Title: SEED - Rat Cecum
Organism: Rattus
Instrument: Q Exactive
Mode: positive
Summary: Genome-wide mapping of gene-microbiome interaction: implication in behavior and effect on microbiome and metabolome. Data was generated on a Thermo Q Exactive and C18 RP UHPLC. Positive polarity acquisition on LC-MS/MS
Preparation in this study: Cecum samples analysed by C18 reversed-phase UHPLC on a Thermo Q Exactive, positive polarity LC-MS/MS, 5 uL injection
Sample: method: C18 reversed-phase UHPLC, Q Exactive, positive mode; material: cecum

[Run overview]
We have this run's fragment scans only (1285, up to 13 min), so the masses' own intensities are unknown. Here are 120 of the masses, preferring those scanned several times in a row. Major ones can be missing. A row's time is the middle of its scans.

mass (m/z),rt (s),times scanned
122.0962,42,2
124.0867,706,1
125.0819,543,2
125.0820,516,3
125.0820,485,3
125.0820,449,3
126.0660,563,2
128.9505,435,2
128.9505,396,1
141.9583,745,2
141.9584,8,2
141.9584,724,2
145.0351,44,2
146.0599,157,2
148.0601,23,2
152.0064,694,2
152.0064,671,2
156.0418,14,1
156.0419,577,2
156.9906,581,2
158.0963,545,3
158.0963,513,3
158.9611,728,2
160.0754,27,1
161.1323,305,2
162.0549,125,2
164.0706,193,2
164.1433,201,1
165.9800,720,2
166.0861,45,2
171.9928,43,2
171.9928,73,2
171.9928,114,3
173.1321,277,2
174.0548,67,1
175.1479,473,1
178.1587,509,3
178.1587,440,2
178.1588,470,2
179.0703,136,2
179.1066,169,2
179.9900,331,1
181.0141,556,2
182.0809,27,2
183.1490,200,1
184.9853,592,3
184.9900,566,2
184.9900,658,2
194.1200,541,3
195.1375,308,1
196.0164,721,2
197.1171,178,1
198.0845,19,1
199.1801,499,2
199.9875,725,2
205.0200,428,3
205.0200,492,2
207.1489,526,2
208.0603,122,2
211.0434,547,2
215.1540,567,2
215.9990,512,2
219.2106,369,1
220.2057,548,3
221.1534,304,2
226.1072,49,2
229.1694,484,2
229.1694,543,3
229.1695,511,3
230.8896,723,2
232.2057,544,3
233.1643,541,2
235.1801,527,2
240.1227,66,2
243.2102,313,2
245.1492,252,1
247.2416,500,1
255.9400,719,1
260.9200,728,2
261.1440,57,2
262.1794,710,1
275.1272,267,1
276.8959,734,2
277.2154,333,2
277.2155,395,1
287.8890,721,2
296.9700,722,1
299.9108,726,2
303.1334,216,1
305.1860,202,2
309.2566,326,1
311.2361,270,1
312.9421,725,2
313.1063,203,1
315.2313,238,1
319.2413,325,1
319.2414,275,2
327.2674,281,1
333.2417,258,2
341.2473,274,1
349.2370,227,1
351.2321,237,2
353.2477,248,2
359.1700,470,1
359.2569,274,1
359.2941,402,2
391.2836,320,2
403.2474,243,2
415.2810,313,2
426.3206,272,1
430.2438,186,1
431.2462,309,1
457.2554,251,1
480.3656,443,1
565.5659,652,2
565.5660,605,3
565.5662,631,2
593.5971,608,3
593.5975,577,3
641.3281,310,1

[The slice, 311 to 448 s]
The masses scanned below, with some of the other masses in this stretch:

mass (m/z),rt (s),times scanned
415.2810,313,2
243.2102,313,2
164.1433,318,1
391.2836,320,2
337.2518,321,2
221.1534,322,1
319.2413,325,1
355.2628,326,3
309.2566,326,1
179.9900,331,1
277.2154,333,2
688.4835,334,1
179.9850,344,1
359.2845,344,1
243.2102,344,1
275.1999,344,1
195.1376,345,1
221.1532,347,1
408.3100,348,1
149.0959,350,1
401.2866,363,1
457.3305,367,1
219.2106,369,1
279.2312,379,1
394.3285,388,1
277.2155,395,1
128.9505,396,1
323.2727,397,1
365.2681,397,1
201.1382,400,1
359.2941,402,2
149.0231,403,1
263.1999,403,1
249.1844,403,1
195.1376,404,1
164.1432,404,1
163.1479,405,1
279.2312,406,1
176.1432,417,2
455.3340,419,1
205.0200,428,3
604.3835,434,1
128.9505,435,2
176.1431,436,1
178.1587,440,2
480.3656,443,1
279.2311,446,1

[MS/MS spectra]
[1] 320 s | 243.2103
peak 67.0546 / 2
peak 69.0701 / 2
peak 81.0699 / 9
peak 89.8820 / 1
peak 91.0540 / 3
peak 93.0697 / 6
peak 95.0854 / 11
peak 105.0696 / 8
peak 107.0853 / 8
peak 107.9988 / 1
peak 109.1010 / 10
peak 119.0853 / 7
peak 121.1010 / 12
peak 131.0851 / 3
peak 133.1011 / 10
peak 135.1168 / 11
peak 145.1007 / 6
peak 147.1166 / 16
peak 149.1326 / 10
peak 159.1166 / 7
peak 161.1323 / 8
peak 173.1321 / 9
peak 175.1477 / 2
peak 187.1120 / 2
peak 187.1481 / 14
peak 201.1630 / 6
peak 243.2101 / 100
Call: Ion formula C18H27+; adduct and structure open.
Annotated peaks:
- m/z 243.2101 precursor
- m/z 201.1630 C15H21+ loss of C3H6
- m/z 187.1481 C14H19+ loss of C4H8
- m/z 175.1477 C13H19+ loss of C5H8
- m/z 173.1321 C13H17+ loss of C5H10
- m/z 161.1323 C12H17+ loss of C6H10
- m/z 159.1166 C12H15+ loss of C6H12
- m/z 149.1326 C11H17+ loss of C7H10
- m/z 147.1166 C11H15+ loss of C7H12
- m/z 145.1007 C11H13+ loss of C7H14
- m/z 135.1168 C10H15+
- m/z 133.1011 C10H13+
- m/z 131.0851 C10H11+
- m/z 121.1010 C9H13+
- m/z 119.0853 C9H11+
- m/z 109.1010 C8H13+
- m/z 107.0853 C8H11+
- m/z 105.0696 C8H9+
- m/z 95.0854 C7H11+
- m/z 93.0697 C7H9+
- m/z 91.0540 C7H7+
- m/z 81.0699 C6H9+
- m/z 69.0701 C5H9+
- m/z 67.0546 C5H7+

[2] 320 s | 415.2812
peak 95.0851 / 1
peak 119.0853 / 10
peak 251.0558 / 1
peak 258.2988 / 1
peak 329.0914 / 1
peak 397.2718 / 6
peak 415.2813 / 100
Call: Ion C24H40NaO4+, likely [M+Na]+ of C24H40O4; structure open.
Annotated peaks:
- m/z 415.2813 precursor
- m/z 397.2718 C24H38NaO3+ loss of H2O
- m/z 119.0853 C9H11+
- m/z 95.0851 C7H11+

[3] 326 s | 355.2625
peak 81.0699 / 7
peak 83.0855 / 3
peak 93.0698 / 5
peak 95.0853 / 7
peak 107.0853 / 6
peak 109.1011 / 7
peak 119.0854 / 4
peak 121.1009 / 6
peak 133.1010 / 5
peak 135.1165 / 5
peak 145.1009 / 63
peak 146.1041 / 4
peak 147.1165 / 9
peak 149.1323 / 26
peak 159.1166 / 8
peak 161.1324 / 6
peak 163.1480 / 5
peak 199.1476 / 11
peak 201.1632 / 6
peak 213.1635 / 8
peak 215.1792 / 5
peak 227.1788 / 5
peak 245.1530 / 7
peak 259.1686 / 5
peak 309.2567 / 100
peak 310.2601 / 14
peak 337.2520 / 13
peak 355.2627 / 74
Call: Ion formula C24H35O2+; adduct and structure open. Class: Steroids and steroid derivatives. May be an in-source fragment.
Annotated peaks:
- m/z 355.2627 precursor
- m/z 337.2520 C24H33O+ loss of H2O
- m/z 309.2567 C23H33+ loss of CH2O2
- m/z 259.1686 C17H23O2+ loss of C7H12
- m/z 245.1530 C16H21O2+
- m/z 227.1788 C17H23+
- m/z 215.1792 C16H23+
- m/z 213.1635 C16H21+
- m/z 201.1632 C15H21+
- m/z 199.1476 C15H19+
- m/z 163.1480 C12H19+
- m/z 161.1324 C12H17+
- m/z 159.1166 C12H15+
- m/z 149.1323 C11H17+
- m/z 147.1165 C11H15+
- m/z 145.1009 C11H13+
- m/z 135.1165 C10H15+
- m/z 133.1010 C10H13+
- m/z 121.1009 C9H13+
- m/z 109.1011 C8H13+
- m/z 107.0853 C8H11+
- m/z 95.0853 C7H11+
- m/z 93.0698 C7H9+
- m/z 81.0699 C6H9+

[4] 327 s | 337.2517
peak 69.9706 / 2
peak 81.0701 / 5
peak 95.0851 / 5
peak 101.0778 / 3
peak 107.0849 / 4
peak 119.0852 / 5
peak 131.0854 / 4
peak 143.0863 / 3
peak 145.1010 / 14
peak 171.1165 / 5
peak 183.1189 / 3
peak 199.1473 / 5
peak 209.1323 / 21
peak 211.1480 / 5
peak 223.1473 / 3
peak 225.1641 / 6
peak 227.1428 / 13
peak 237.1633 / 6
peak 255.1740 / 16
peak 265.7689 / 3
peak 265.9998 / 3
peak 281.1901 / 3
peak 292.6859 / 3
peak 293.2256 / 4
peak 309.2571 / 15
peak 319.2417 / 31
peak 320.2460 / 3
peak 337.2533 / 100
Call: Ion formula C24H33O+; adduct and structure open.
Annotated peaks:
- m/z 337.2533 precursor
- m/z 319.2417 C24H31+ loss of H2O
- m/z 309.2571 C23H33+ loss of CO
- m/z 293.2256 C22H29+ loss of C2H4O
- m/z 281.1901 C20H25O+ loss of C4H8
- m/z 255.1740 C18H23O+ loss of C6H10
- m/z 237.1633 C18H21+
- m/z 227.1428 C16H19O+
- m/z 225.1641 C17H21+
- m/z 223.1473 C17H19+
- m/z 211.1480 C16H19+
- m/z 209.1323 C16H17+
- m/z 199.1473 C15H19+
- m/z 171.1165 C13H15+
- m/z 145.1010 C11H13+
- m/z 143.0863 C11H11+
- m/z 131.0854 C10H11+
- m/z 119.0852 C9H11+
- m/z 107.0849 C8H11+
- m/z 95.0851 C7H11+
- m/z 81.0701 C6H9+

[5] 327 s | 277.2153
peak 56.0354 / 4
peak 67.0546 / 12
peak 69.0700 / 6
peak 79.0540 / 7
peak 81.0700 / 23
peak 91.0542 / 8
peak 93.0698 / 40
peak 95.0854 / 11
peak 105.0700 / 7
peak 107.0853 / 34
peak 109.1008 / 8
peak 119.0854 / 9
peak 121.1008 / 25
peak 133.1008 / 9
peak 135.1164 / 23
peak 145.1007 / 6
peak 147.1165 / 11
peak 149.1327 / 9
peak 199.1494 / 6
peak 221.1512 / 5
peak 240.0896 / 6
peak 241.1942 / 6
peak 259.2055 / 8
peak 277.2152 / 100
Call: Ion formula C18H29O2+; adduct and structure open. Class: Fatty Acyls.
Annotated peaks:
- m/z 277.2152 precursor
- m/z 259.2055 C18H27O+ loss of H2O
- m/z 241.1942 C18H25+ loss of 2 H2O
- m/z 149.1327 C11H17+
- m/z 147.1165 C11H15+
- m/z 145.1007 C11H13+
- m/z 135.1164 C10H15+
- m/z 133.1008 C10H13+
- m/z 121.1008 C9H13+
- m/z 119.0854 C9H11+
- m/z 109.1008 C8H13+
- m/z 107.0853 C8H11+
- m/z 105.0700 C8H9+
- m/z 95.0854 C7H11+
- m/z 93.0698 C7H9+
- m/z 91.0542 C7H7+
- m/z 81.0700 C6H9+
- m/z 79.0540 C6H7+
- m/z 69.0700 C5H9+
- m/z 67.0546 C5H7+

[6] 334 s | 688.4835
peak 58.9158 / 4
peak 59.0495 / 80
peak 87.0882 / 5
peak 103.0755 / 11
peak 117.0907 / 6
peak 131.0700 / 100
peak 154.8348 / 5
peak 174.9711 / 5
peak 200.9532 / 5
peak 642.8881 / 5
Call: Ion C33H70NO13+, likely [M+NH4]+ of C33H66O13; structure open. Class: Organooxygen compounds.
Possible structures for C33H66O13 [M+NH4]+ (probability):
- CC(O)COC(C)COC(C)COC(C)COC(C)COC(C)COC(C)COC(C)COC(C)COC(C)COC(C)C(=O)O (in silico) 0.10
- CC(O)COC(C)COC(C)COC(C)COC(C)COC(C)COC(C)COC(C)COC(C)COC(C)COCCC(=O)O 0.08
- none of these 0.82
Annotated peaks:
- m/z 131.0700 C6H11O3+
- m/z 117.0907 C6H13O2+
- m/z 103.0755 C5H11O2+
- m/z 59.0495 C3H7O+

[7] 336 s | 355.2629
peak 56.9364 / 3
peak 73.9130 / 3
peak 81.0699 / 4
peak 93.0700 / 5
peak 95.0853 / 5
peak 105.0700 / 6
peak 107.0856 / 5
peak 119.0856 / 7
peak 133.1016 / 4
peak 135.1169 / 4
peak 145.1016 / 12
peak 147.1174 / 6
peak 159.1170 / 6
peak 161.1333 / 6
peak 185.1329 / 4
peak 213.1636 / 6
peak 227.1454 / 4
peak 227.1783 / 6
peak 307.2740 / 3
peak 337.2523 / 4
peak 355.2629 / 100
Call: Ion formula C24H35O2+; adduct and structure open. Class: Steroids and steroid derivatives.
Possible structures for C24H38O4 [M+H-2H2O]+ (probability):
- Apocholic acid, CC(CCC(=O)O)C1CCC2=C3CCC4CC(O)CCC4(C)C3CC(O)C21C 0.09
- 7alpha,12alpha-Dihydroxy-5beta-chol-3-en-24-oic Acid, CC(CCC(=O)O)C1CCC2C3C(O)CC4C=CCCC4(C)C3CC(O)C12C 0.06
- CC(CCC(=O)O)=C1CCC2C3C(O)CC4CC(O)CCC4(C)C3CCC12C 0.04
- none of these 0.81
Annotated peaks:
- m/z 355.2629 precursor
- m/z 337.2523 C24H33O+ loss of H2O
- m/z 227.1783 C17H23+
- m/z 213.1636 C16H21+
- m/z 185.1329 C14H17+
- m/z 159.1170 C12H15+
- m/z 147.1174 C11H15+
- m/z 145.1016 C11H13+
- m/z 135.1169 C10H15+
- m/z 133.1016 C10H13+
- m/z 119.0856 C9H11+
- m/z 107.0856 C8H11+
- m/z 105.0700 C8H9+
- m/z 95.0853 C7H11+
- m/z 93.0700 C7H9+
- m/z 81.0699 C6H9+

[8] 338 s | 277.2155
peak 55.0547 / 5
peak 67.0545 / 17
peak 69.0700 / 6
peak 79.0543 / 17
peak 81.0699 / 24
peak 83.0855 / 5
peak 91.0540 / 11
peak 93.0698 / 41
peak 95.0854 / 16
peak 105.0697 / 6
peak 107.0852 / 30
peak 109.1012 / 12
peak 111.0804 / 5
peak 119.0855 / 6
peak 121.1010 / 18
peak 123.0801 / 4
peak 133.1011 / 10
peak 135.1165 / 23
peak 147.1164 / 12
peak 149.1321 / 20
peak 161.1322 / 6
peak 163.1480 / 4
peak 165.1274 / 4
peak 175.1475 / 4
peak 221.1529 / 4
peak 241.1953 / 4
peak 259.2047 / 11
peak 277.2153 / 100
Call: Ion formula C18H29O2+; adduct and structure open.
Annotated peaks:
- m/z 277.2153 precursor
- m/z 259.2047 C18H27O+ loss of H2O
- m/z 241.1953 C18H25+ loss of 2 H2O
- m/z 221.1529 C14H21O2+ loss of C4H8
- m/z 175.1475 C13H19+
- m/z 165.1274 C11H17O+
- m/z 163.1480 C12H19+
- m/z 161.1322 C12H17+
- m/z 149.1321 C11H17+
- m/z 147.1164 C11H15+
- m/z 135.1165 C10H15+
- m/z 133.1011 C10H13+
- m/z 123.0801 C8H11O+
- m/z 121.1010 C9H13+
- m/z 119.0855 C9H11+
- m/z 111.0804 C7H11O+
- m/z 109.1012 C8H13+
- m/z 107.0852 C8H11+
- m/z 105.0697 C8H9+
- m/z 95.0854 C7H11+
- m/z 93.0698 C7H9+
- m/z 91.0540 C7H7+
- m/z 83.0855 C6H11+
- m/z 81.0699 C6H9+
- m/z 79.0543 C6H7+
- m/z 69.0700 C5H9+
- m/z 67.0545 C5H7+
- m/z 55.0547 C4H7+

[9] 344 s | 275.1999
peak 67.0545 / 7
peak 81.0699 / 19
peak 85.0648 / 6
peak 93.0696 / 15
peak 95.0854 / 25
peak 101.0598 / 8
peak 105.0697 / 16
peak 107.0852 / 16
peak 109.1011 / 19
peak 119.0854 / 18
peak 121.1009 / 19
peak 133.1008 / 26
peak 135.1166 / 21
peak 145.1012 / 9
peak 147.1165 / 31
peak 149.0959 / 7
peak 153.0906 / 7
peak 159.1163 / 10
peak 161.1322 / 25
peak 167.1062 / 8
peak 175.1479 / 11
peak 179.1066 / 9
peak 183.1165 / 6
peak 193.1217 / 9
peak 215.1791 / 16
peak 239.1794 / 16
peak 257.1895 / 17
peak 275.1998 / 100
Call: Ion formula C18H27O2+; adduct and structure open. Class: Fatty Acyls.
Annotated peaks:
- m/z 275.1998 precursor
- m/z 257.1895 C18H25O+ loss of H2O
- m/z 239.1794 C18H23+ loss of 2 H2O
- m/z 215.1791 C16H23+ loss of C2H4O2
- m/z 193.1217 C12H17O2+ loss of C6H10
- m/z 179.1066 C11H15O2+ loss of C7H12
- m/z 175.1479 C13H19+
- m/z 167.1062 C10H15O2+
- m/z 161.1322 C12H17+
- m/z 159.1163 C12H15+
- m/z 153.0906 C9H13O2+
- m/z 149.0959 C10H13O+
- m/z 147.1165 C11H15+
- m/z 145.1012 C11H13+
- m/z 135.1166 C10H15+
- m/z 133.1008 C10H13+
- m/z 121.1009 C9H13+
- m/z 119.0854 C9H11+
- m/z 109.1011 C8H13+
- m/z 107.0852 C8H11+
- m/z 105.0697 C8H9+
- m/z 101.0598 C5H9O2+
- m/z 95.0854 C7H11+
- m/z 93.0696 C7H9+
- m/z 85.0648 C5H9O+
- m/z 81.0699 C6H9+
- m/z 67.0545 C5H7+

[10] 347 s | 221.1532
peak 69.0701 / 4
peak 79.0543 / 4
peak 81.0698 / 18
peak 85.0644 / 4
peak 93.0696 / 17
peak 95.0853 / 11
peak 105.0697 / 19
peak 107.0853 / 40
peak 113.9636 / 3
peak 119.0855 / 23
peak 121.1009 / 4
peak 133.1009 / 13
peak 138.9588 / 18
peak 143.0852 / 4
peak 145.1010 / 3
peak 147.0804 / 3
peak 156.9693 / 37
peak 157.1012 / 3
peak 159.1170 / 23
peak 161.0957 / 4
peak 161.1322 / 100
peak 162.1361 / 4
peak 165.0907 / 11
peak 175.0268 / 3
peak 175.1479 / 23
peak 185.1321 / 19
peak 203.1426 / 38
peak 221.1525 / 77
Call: Ion formula C14H21O2+; adduct and structure open.
Annotated peaks:
- m/z 221.1525 precursor
- m/z 203.1426 C14H19O+ loss of H2O
- m/z 185.1321 C14H17+ loss of 2 H2O
- m/z 175.1479 C13H19+ loss of CH2O2
- m/z 165.0907 C10H13O2+ loss of C4H8
- m/z 161.1322 C12H17+ loss of C2H4O2
- m/z 161.0957 C11H13O+ loss of C3H8O
- m/z 159.1170 C12H15+ loss of C2H6O2
- m/z 133.1009 C10H13+ loss of C4H8O2
- m/z 121.1009 C9H13+
- m/z 119.0855 C9H11+
- m/z 107.0853 C8H11+
- m/z 105.0697 C8H9+
- m/z 95.0853 C7H11+
- m/z 93.0696 C7H9+
- m/z 81.0698 C6H9+
- m/z 79.0543 C6H7+
- m/z 69.0701 C5H9+

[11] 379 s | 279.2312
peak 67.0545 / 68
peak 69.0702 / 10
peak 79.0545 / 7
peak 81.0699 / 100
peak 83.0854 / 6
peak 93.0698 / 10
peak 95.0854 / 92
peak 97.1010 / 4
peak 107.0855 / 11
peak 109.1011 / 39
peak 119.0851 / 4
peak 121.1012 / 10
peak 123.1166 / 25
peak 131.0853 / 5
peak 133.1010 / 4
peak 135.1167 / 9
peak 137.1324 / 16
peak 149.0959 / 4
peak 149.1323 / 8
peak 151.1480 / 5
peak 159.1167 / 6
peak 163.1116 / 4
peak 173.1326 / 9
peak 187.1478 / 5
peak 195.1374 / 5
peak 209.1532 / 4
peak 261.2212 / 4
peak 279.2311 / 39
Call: Ion formula C18H31O2+; adduct and structure open. Class: Fatty Acyls.
Annotated peaks:
- m/z 279.2311 precursor
- m/z 261.2212 C18H29O+ loss of H2O
- m/z 195.1374 C12H19O2+ loss of C6H12
- m/z 151.1480 C11H19+
- m/z 149.1323 C11H17+
- m/z 149.0959 C10H13O+
- m/z 137.1324 C10H17+
- m/z 135.1167 C10H15+
- m/z 133.1010 C10H13+
- m/z 131.0853 C10H11+
- m/z 123.1166 C9H15+
- m/z 121.1012 C9H13+
- m/z 119.0851 C9H11+
- m/z 109.1011 C8H13+
- m/z 107.0855 C8H11+
- m/z 95.0854 C7H11+
- m/z 93.0698 C7H9+
- m/z 83.0854 C6H11+
- m/z 81.0699 C6H9+
- m/z 79.0545 C6H7+
- m/z 69.0702 C5H9+
- m/z 67.0545 C5H7+

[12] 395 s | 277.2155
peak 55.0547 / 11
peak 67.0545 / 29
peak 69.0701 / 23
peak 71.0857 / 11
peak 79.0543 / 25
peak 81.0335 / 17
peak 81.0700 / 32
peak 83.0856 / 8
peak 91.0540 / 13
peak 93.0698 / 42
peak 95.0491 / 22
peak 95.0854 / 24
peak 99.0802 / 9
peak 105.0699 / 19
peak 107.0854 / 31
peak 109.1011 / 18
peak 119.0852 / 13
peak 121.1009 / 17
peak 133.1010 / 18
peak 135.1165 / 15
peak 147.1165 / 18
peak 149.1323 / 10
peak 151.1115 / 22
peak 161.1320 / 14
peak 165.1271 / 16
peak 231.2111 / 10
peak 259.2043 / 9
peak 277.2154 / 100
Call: Ion formula C18H29O2+; adduct and structure open.
Annotated peaks:
- m/z 277.2154 precursor
- m/z 231.2111 C17H27+ loss of CH2O2
- m/z 165.1271 C11H17O+
- m/z 161.1320 C12H17+
- m/z 151.1115 C10H15O+
- m/z 149.1323 C11H17+
- m/z 147.1165 C11H15+
- m/z 135.1165 C10H15+
- m/z 133.1010 C10H13+
- m/z 121.1009 C9H13+
- m/z 119.0852 C9H11+
- m/z 109.1011 C8H13+
- m/z 107.0854 C8H11+
- m/z 105.0699 C8H9+
- m/z 99.0802 C6H11O+
- m/z 95.0854 C7H11+
- m/z 95.0491 C6H7O+
- m/z 93.0698 C7H9+
- m/z 91.0540 C7H7+
- m/z 83.0856 C6H11+
- m/z 81.0700 C6H9+
- m/z 81.0335 C5H5O+
- m/z 79.0543 C6H7+
- m/z 71.0857 C5H11+
- m/z 69.0701 C5H9+
- m/z 67.0545 C5H7+
- m/z 55.0547 C4H7+

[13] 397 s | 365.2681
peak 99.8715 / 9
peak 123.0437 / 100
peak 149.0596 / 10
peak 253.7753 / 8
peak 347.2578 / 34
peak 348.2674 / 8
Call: Ion formula C22H37O4+; adduct and structure open.
Annotated peaks:
- m/z 347.2578 C22H35O3+ loss of H2O
- m/z 149.0596 C9H9O2+
- m/z 123.0437 C7H7O2+

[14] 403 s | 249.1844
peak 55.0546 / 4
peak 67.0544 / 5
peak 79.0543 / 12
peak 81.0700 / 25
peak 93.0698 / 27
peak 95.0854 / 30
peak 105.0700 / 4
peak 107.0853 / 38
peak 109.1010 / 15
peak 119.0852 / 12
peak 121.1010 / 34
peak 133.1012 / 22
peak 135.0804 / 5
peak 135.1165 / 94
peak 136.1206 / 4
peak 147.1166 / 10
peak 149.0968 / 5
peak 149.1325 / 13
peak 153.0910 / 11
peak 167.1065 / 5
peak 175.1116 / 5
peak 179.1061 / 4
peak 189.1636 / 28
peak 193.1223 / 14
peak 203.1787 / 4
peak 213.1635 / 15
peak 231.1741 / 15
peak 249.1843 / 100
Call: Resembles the [M+H-H2O]+ spectrum of FA 18:3;O (m/z 277.2162); the precursor differs by -C2H4. Ion formula C16H25O2+. The scaffold is a hypothesis.
Annotated peaks:
- m/z 249.1843 precursor
- m/z 231.1741 C16H23O+ loss of H2O
- m/z 213.1635 C16H21+ loss of 2 H2O
- m/z 203.1787 C15H23+ loss of CH2O2
- m/z 193.1223 C12H17O2+ loss of C4H8
- m/z 189.1636 C14H21+ loss of C2H4O2
- m/z 179.1061 C11H15O2+ loss of C5H10
- m/z 175.1116 C12H15O+ loss of C4H10O
- m/z 167.1065 C10H15O2+ loss of C6H10
- m/z 153.0910 C9H13O2+ loss of C7H12
- m/z 149.1325 C11H17+
- m/z 149.0968 C10H13O+
- m/z 147.1166 C11H15+
- m/z 135.1165 C10H15+
- m/z 135.0804 C9H11O+
- m/z 133.1012 C10H13+
- m/z 121.1010 C9H13+
- m/z 119.0852 C9H11+
- m/z 109.1010 C8H13+
- m/z 107.0853 C8H11+
- m/z 105.0700 C8H9+
- m/z 95.0854 C7H11+
- m/z 93.0698 C7H9+
- m/z 81.0700 C6H9+
- m/z 79.0543 C6H7+
- m/z 67.0544 C5H7+
- m/z 55.0546 C4H7+

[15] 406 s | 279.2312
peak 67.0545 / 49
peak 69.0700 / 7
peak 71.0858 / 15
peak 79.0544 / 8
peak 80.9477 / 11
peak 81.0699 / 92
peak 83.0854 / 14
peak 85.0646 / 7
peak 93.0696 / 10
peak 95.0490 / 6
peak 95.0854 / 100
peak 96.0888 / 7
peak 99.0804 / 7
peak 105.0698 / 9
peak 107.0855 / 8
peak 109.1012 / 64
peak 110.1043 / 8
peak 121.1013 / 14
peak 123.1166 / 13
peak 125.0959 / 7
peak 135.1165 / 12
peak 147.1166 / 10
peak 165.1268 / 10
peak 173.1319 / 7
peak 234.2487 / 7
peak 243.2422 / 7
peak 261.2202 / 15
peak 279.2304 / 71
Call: Ion formula C18H31O2+; adduct and structure open. Class: Fatty Acyls.
Annotated peaks:
- m/z 279.2304 precursor
- m/z 261.2202 C18H29O+ loss of H2O
- m/z 165.1268 C11H17O+
- m/z 147.1166 C11H15+
- m/z 135.1165 C10H15+
- m/z 125.0959 C8H13O+
- m/z 123.1166 C9H15+
- m/z 121.1013 C9H13+
- m/z 109.1012 C8H13+
- m/z 107.0855 C8H11+
- m/z 105.0698 C8H9+
- m/z 99.0804 C6H11O+
- m/z 95.0854 C7H11+
- m/z 95.0490 C6H7O+
- m/z 93.0696 C7H9+
- m/z 85.0646 C5H9O+
- m/z 83.0854 C6H11+
- m/z 81.0699 C6H9+
- m/z 79.0544 C6H7+
- m/z 71.0858 C5H11+
- m/z 69.0700 C5H9+
- m/z 67.0545 C5H7+

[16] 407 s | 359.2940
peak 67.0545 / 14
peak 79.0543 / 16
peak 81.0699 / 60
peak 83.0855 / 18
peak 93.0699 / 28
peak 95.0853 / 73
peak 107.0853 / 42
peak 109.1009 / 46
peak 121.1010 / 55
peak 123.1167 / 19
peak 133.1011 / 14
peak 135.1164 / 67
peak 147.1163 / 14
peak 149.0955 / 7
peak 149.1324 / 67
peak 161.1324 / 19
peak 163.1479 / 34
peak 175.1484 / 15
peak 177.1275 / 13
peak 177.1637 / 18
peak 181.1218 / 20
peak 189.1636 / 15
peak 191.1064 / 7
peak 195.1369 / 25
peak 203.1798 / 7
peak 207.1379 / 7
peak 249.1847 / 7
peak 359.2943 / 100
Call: [M+H-H2O]+ of Lithocholic acid (C24H40O3); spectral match. CC(CCC(=O)O)C1CCC2C3CCC4CC(O)CCC4(C)C3CCC12C. Class: Lipids and lipid-like molecules / Steroids and steroid derivatives.
Annotated peaks:
- m/z 359.2943 precursor
- m/z 249.1847 C16H25O2+
- m/z 207.1379 C13H19O2+
- m/z 203.1798 C15H23+
- m/z 195.1369 C12H19O2+
- m/z 189.1636 C14H21+
- m/z 181.1218 C11H17O2+
- m/z 177.1637 C13H21+
- m/z 177.1275 C12H17O+
- m/z 175.1484 C13H19+
- m/z 163.1479 C12H19+
- m/z 161.1324 C12H17+
- m/z 149.1324 C11H17+
- m/z 149.0955 C10H13O+
- m/z 147.1163 C11H15+
- m/z 135.1164 C10H15+
- m/z 133.1011 C10H13+
- m/z 123.1167 C9H15+
- m/z 121.1010 C9H13+
- m/z 109.1009 C8H13+
- m/z 107.0853 C8H11+
- m/z 95.0853 C7H11+
- m/z 93.0699 C7H9+
- m/z 83.0855 C6H11+
- m/z 81.0699 C6H9+
- m/z 79.0543 C6H7+
- m/z 67.0545 C5H7+

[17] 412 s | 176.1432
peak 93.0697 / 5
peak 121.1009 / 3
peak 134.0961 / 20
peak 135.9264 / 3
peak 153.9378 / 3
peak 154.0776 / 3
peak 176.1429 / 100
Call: Ion formula C12H18N+; adduct and structure open.
Annotated peaks:
- m/z 176.1429 precursor
- m/z 134.0961 C9H12N+ loss of C3H6
- m/z 121.1009 C9H13+ loss of C3H5N
- m/z 93.0697 C7H9+ loss of C5H9N

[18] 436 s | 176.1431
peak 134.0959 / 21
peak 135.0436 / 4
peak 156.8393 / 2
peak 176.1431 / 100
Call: Ion formula C12H18N+; adduct and structure open.
Annotated peaks:
- m/z 176.1431 precursor
- m/z 134.0959 C9H12N+ loss of C3H6

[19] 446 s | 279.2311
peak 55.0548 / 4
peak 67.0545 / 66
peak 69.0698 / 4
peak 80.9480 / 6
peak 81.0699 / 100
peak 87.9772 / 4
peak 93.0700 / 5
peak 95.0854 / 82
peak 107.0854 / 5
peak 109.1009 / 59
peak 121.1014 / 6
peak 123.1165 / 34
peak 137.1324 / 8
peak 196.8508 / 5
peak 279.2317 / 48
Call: Ion formula C18H31O2+; adduct and structure open. Class: Fatty Acyls.
Annotated peaks:
- m/z 279.2317 precursor
- m/z 137.1324 C10H17+
- m/z 123.1165 C9H15+
- m/z 121.1014 C9H13+
- m/z 109.1009 C8H13+
- m/z 107.0854 C8H11+
- m/z 95.0854 C7H11+
- m/z 93.0700 C7H9+
- m/z 81.0699 C6H9+
- m/z 69.0698 C5H9+
- m/z 67.0545 C5H7+

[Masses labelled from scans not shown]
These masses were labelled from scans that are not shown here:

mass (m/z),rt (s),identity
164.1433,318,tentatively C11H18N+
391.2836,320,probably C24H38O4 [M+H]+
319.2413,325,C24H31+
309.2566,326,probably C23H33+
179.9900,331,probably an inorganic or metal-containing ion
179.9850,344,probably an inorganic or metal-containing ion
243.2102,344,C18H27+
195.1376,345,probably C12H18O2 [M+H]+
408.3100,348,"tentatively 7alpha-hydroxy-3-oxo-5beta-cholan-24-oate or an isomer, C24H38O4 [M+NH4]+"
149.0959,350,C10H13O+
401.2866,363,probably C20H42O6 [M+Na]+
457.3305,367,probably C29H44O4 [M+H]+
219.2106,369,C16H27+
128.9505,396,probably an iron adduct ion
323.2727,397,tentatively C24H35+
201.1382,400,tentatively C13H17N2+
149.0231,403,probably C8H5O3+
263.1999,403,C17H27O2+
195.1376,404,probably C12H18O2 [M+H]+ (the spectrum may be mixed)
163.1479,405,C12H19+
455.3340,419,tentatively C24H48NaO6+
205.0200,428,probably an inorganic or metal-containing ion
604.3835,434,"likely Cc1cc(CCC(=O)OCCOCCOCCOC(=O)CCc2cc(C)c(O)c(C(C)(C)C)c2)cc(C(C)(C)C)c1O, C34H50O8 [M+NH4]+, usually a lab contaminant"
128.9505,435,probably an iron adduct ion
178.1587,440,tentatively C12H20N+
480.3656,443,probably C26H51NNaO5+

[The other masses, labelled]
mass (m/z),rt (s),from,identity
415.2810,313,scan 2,probably C24H40O4 [M+Na]+
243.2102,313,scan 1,C18H27+
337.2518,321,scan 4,C24H33O+
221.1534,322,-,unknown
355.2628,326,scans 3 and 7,C24H35O2+
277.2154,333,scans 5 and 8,C18H29O2+
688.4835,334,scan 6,probably C33H66O13 [M+NH4]+
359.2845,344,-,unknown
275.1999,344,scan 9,C18H27O2+
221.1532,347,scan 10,C14H21O2+
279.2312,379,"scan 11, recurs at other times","C18H31O2+ (perhaps background, or a peak's tail)"
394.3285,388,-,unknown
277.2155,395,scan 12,C18H29O2+
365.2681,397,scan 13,C22H37O4+
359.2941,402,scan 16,"putatively Lithocholic acid, C24H40O3 [M+H-H2O]+"
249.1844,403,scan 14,C16H25O2+
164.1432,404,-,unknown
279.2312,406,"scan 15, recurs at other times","C18H31O2+ (perhaps background, or a peak's tail)"
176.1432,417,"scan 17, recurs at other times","C12H18N+ (perhaps background, or a peak's tail)"
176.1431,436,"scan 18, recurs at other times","C12H18N+ (perhaps background, or a peak's tail)"
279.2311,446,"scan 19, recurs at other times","C18H31O2+ (perhaps background, or a peak's tail)"